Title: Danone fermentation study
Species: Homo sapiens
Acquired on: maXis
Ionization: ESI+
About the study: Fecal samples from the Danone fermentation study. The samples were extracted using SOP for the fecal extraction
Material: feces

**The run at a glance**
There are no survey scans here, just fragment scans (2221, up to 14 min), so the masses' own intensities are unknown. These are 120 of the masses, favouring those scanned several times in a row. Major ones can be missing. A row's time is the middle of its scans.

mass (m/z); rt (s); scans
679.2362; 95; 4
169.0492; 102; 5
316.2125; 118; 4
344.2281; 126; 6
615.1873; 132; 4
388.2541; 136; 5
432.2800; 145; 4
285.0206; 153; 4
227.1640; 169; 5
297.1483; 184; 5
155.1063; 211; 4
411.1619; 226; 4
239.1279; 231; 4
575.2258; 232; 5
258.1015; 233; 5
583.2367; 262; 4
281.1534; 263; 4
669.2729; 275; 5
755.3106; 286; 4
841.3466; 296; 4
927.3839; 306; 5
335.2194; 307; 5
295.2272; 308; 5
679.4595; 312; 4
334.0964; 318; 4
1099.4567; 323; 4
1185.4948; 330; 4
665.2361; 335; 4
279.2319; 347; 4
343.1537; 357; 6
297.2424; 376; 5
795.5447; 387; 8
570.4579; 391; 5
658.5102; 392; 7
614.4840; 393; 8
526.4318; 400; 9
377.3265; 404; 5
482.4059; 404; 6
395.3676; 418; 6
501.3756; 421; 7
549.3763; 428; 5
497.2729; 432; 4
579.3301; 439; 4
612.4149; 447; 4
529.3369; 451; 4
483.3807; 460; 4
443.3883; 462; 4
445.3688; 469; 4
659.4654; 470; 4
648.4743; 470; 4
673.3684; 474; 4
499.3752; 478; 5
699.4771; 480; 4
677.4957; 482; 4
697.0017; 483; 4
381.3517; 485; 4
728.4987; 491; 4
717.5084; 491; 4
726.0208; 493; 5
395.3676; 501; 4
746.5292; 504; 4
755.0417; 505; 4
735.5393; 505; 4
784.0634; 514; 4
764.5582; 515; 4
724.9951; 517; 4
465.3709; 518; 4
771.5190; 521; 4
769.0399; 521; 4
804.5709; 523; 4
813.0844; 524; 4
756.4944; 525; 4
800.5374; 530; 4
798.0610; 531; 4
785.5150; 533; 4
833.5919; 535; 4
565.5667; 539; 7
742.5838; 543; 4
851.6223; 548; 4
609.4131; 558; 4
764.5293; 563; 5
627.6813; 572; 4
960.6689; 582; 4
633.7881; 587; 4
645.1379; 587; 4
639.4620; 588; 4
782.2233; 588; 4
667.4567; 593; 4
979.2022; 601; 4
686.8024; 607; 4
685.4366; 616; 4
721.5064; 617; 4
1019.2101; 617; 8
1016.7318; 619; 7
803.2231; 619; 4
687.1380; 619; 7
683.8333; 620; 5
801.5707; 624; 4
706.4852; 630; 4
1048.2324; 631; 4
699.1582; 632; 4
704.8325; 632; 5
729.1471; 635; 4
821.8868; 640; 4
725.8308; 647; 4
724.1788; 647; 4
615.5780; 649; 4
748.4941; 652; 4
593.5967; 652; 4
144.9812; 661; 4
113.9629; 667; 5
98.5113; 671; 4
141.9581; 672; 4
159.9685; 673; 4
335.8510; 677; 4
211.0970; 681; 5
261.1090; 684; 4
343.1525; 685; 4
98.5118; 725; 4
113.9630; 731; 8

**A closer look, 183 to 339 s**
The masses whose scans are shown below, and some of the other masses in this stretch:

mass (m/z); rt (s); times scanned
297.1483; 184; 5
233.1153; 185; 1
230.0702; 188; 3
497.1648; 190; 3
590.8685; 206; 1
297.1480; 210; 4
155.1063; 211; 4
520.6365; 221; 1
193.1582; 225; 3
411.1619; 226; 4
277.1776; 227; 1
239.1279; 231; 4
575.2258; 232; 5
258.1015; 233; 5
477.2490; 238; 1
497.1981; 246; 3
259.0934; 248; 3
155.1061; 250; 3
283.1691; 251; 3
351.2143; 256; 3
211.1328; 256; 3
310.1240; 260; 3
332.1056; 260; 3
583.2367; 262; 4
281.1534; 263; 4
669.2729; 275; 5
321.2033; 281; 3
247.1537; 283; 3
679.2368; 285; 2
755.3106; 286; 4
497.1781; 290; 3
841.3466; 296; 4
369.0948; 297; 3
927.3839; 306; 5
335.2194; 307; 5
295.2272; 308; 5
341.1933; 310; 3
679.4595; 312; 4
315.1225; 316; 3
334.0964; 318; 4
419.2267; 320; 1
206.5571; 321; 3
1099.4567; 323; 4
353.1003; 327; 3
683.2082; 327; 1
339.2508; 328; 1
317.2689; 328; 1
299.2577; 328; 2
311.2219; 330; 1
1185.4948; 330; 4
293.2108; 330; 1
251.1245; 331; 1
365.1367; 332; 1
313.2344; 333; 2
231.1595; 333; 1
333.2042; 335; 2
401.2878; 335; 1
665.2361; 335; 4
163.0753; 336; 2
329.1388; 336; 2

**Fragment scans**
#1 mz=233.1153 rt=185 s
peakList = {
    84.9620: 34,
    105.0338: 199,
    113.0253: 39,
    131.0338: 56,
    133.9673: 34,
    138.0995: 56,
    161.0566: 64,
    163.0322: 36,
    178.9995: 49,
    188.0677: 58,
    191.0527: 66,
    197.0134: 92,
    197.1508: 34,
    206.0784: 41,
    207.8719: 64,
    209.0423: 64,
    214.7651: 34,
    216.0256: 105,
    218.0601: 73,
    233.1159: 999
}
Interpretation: Ion formula probably C12H18NaO3+. A better scan would help confirm this.

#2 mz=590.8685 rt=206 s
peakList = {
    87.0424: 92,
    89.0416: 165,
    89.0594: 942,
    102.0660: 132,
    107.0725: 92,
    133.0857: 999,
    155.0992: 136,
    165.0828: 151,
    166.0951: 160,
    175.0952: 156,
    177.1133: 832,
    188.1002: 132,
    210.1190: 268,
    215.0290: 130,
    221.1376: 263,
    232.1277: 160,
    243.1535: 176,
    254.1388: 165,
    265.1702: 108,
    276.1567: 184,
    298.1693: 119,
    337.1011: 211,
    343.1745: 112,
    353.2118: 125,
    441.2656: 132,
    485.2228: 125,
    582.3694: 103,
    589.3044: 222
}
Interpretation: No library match. Formula: undetermined. By mass alone: 102.0660 C3H8N3O+, 89.0594 C4H9O2+. Commonly read as 89.0594 (polyethylene glycol unit), though other structures fit.

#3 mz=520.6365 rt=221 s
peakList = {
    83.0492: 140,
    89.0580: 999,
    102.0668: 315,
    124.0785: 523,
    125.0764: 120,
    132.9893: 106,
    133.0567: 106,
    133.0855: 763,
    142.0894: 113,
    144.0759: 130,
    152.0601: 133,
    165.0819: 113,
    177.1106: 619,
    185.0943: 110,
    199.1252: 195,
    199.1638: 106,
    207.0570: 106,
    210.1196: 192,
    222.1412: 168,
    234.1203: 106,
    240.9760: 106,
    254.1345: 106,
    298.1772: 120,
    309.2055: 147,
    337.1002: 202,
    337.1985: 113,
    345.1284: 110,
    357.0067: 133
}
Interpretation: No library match. Formula: undetermined. By mass alone: 144.0759 C5H10N3O2+, 83.0492 C5H7O+.

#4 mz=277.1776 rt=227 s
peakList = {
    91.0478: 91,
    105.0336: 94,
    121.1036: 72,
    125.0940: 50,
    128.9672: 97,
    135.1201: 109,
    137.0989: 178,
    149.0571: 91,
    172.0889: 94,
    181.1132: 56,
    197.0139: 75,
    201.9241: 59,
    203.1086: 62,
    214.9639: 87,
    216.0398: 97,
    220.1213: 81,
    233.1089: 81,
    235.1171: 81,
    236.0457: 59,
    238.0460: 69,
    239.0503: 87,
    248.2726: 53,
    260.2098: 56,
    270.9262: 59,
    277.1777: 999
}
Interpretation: Ion formula probably C15H26NaO3+.

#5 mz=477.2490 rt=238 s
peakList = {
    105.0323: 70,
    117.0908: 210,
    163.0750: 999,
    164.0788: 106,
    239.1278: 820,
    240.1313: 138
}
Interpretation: Composition C26H37O8+; not identified further.
Peaks:
  117.0908 C6H13O2+
  163.0750 C10H11O2+
  239.1278 C13H19O4+

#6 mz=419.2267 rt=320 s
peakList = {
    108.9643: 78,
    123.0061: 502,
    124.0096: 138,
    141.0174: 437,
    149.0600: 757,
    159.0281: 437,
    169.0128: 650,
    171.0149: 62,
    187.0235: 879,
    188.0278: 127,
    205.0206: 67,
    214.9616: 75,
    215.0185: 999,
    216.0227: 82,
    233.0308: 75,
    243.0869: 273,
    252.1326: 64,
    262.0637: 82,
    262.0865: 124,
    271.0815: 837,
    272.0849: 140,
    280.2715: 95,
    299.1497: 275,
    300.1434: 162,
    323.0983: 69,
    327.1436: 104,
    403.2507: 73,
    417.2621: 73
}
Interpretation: Likely formula C20H34O9 ([M+H]+, ion C20H35O9+).
Peaks:
  141.0174 C6H5O4+
  149.0600 C9H9O2+
  159.0281 C6H7O5+
  169.0128 C7H5O5+
  187.0235 C7H7O6+
  215.0185 C8H7O7+
  243.0869 C11H15O6+ loss of C9H20O3
  299.1497 C15H23O6+ loss of C5H12O3

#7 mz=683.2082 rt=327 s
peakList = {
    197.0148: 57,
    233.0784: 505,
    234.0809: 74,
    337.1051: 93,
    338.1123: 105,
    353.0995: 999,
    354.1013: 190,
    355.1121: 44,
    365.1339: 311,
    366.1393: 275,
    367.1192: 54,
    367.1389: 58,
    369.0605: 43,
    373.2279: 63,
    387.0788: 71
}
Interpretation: Ion formula probably C36H36NaO12+. A better scan would help confirm this.
Peaks:
  233.0784 C11H14NaO4+
  338.1123 C18H19NaO5+•
  355.1121 C27H15O+
  367.1389 C18H23O8+
  369.0605 C19H13O8+

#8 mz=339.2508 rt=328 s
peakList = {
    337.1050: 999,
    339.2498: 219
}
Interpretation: Ion formula probably C18H36NaO4+. A better scan would help confirm this. Much of the strong signal is not assigned to this ion.

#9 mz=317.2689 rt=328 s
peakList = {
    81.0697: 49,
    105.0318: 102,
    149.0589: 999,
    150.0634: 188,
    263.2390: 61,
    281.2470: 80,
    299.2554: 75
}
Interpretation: Composition C18H37O4+; not identified further. A better scan would help confirm this.

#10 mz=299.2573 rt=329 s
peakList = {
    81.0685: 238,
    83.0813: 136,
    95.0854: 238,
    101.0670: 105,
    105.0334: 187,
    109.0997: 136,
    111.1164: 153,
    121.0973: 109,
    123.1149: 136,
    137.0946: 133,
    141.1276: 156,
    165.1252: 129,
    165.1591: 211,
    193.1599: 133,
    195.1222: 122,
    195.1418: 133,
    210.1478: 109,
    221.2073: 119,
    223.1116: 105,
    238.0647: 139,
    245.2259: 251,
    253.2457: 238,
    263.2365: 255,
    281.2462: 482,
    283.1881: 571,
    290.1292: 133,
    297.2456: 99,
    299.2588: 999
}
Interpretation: Ion formula probably C18H35O3+.

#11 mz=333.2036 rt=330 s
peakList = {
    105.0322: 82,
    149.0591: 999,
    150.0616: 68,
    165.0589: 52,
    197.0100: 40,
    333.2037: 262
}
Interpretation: Likely formula C20H28O4 ([M+H]+, ion C20H29O4+). A better scan would help confirm this.
Peaks:
  149.0591 C9H9O2+ loss of C11H20O2
  333.2037 C20H29O4+ (precursor)

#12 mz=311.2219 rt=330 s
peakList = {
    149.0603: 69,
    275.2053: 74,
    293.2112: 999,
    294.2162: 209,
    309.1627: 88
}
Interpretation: Likely formula C18H30O4 ([M+H]+, ion C18H31O4+). A better scan would help confirm this.
Chance of each structure for C18H30O4 [M+H]+:
  Plymuthipyranone B, CCCCCCCCCC1CC(=O)C(=C(O)CCC)C(=O)O1: 9%
  5-hydroxy-2-(1-hydroxydodecylidene)cyclohexane-1,3-dione, CCCCCCCCCCCC(O)=C1C(=O)CC(O)CC1=O: 4%
  3-(1-hydroxyoctylidene)-6-pentyloxane-2,4-dione, CCCCCCCC(O)=C1C(=O)CC(CCCCC)OC1=O: 3%
  3-(1-hydroxydecylidene)-6-propyloxane-2,4-dione, CCCCCCCCCC(O)=C1C(=O)CC(CCC)OC1=O: 3%
  other: 81%
Peaks:
  149.0603 C9H9O2+
  293.2112 C18H29O3+ loss of H2O

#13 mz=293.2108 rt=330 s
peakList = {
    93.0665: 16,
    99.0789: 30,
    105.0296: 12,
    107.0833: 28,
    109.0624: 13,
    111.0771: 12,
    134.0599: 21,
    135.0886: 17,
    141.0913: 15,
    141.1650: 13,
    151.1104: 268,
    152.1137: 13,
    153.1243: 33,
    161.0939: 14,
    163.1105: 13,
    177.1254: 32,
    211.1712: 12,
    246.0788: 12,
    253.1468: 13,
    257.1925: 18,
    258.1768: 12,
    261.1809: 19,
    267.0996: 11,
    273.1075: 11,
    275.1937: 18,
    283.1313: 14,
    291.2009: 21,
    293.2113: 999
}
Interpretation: Composition C18H29O3+; not identified further. A better scan would help confirm this.

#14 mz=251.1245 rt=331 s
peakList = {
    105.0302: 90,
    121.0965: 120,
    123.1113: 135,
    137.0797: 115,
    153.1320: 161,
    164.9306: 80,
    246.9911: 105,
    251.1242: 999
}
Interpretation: Ion formula probably C12H20NaO4+. A better scan would help confirm this.

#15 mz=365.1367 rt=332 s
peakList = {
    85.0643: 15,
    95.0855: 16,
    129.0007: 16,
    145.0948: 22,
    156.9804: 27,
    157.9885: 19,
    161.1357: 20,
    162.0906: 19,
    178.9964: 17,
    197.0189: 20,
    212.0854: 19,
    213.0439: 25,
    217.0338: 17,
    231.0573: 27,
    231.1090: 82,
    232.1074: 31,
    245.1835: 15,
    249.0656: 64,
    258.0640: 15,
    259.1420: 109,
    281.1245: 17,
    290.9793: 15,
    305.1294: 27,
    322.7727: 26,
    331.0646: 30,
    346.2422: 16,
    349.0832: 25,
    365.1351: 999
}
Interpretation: Ion formula probably C20H22NaO5+. A better scan would help confirm this.

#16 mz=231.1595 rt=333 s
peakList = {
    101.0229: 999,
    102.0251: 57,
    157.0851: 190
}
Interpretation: Tentatively Dibutyl succinate, CCCCOC(=O)CCC(=O)OCCCC (C12H22O4, [M+H]+). A better scan would help confirm this.
Chance of each structure for C12H22O4 [M+H]+:
  Dibutyl succinate, CCCCOC(=O)CCC(=O)OCCCC: 69%
  Diisobutyl succinate, CC(C)COC(=O)CCC(=O)OCC(C)C: 4%
  other: 27%
Peaks:
  101.0229 C4H5O3+ loss of C8H18O
  157.0851 C8H13O3+ loss of C4H10O

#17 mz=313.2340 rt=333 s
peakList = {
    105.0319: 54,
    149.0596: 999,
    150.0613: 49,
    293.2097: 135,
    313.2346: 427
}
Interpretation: Ion formula probably C16H34NaO4+. Another ion of the same compound would help confirm this.

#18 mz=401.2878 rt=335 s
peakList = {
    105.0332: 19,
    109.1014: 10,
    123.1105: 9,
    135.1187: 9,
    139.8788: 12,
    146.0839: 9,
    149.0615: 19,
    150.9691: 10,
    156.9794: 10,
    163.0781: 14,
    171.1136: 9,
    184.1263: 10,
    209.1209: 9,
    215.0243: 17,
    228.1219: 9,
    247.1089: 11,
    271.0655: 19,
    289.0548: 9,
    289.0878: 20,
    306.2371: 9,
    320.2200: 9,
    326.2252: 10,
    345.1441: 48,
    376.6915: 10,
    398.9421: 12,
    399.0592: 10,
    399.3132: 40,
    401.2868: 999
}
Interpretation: Ion formula probably C20H42NaO6+. Another ion of the same compound would help confirm this.

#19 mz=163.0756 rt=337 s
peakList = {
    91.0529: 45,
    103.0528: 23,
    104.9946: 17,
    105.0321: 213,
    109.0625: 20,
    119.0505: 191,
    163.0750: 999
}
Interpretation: Composition C10H11O2+; not identified further. A better scan would help confirm this.

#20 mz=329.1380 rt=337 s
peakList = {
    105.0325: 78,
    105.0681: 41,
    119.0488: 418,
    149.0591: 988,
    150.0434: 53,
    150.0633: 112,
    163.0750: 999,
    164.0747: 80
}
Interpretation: Tentatively 2-(2-benzoyloxyethoxy)ethyl 4-methylbenzoate, Cc1ccc(C(=O)OCCOCCOC(=O)c2ccccc2)cc1 (C19H20O5, [M+H]+).
Chance of each structure for C19H20O5 [M+H]+:
  2-(2-benzoyloxyethoxy)ethyl 4-methylbenzoate, Cc1ccc(C(=O)OCCOCCOC(=O)c2ccccc2)cc1: 59%
  other: 41%
Peaks:
  105.0325 C7H5O+
  119.0488 C8H7O+
  149.0591 C9H9O2+ loss of C10H12O3
  163.0750 C10H11O2+ loss of C9H10O3

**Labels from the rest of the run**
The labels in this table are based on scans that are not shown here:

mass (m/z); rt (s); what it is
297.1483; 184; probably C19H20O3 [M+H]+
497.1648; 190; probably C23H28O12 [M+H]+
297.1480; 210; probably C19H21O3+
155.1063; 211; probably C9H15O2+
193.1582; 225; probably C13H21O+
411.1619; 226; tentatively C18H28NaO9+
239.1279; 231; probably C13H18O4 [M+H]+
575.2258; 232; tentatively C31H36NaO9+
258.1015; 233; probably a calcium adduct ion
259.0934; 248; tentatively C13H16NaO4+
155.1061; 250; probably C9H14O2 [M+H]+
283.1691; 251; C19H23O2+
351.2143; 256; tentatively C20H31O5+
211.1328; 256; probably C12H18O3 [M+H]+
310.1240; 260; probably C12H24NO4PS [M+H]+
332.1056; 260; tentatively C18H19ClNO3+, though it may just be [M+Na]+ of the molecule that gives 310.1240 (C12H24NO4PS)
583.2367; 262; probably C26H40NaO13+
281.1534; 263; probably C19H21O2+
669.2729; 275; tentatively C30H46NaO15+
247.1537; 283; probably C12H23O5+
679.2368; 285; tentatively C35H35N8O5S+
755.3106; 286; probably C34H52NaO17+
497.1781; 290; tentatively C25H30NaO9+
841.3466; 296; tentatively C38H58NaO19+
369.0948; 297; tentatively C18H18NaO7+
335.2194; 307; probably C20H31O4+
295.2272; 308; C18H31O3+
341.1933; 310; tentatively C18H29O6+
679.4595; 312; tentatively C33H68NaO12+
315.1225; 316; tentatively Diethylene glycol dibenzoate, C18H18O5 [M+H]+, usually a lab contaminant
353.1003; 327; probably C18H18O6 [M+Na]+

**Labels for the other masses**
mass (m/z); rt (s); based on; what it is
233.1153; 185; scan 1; tentatively C12H18NaO3+
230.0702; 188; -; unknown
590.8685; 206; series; likely a PEG-type polymer or detergent, in a series with steps of C2H4O
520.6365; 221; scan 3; unknown
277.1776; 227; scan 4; tentatively C15H26NaO3+
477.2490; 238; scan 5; C26H37O8+
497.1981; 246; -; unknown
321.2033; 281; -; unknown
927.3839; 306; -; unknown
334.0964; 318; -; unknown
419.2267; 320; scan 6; probably C20H34O9 [M+H]+
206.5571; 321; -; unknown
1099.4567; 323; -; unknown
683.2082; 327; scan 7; tentatively C36H36NaO12+
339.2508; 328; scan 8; tentatively C18H36NaO4+ (the spectrum may be mixed)
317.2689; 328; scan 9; probably C18H37O4+
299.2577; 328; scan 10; tentatively C18H35O3+
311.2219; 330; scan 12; probably C18H30O4 [M+H]+
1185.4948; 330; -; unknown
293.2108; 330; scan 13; probably C18H29O3+
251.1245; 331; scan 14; tentatively C12H20NaO4+
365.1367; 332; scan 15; tentatively C20H22NaO5+
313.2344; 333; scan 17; tentatively C16H34NaO4+
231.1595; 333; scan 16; tentatively Dibutyl succinate, C12H22O4 [M+H]+, usually a lab contaminant
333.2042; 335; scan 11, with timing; probably C20H28O4 [M+H]+, though it may just be [M+Na]+ of the molecule that gives 311.2219 (C18H30O4)
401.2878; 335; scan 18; tentatively C20H42NaO6+
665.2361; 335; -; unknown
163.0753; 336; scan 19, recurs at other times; probably C10H11O2+ (perhaps background, or a peak's tail)
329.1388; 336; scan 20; tentatively 2-(2-benzoyloxyethoxy)ethyl 4-methylbenzoate, C19H20O5 [M+H]+, usually a lab contaminant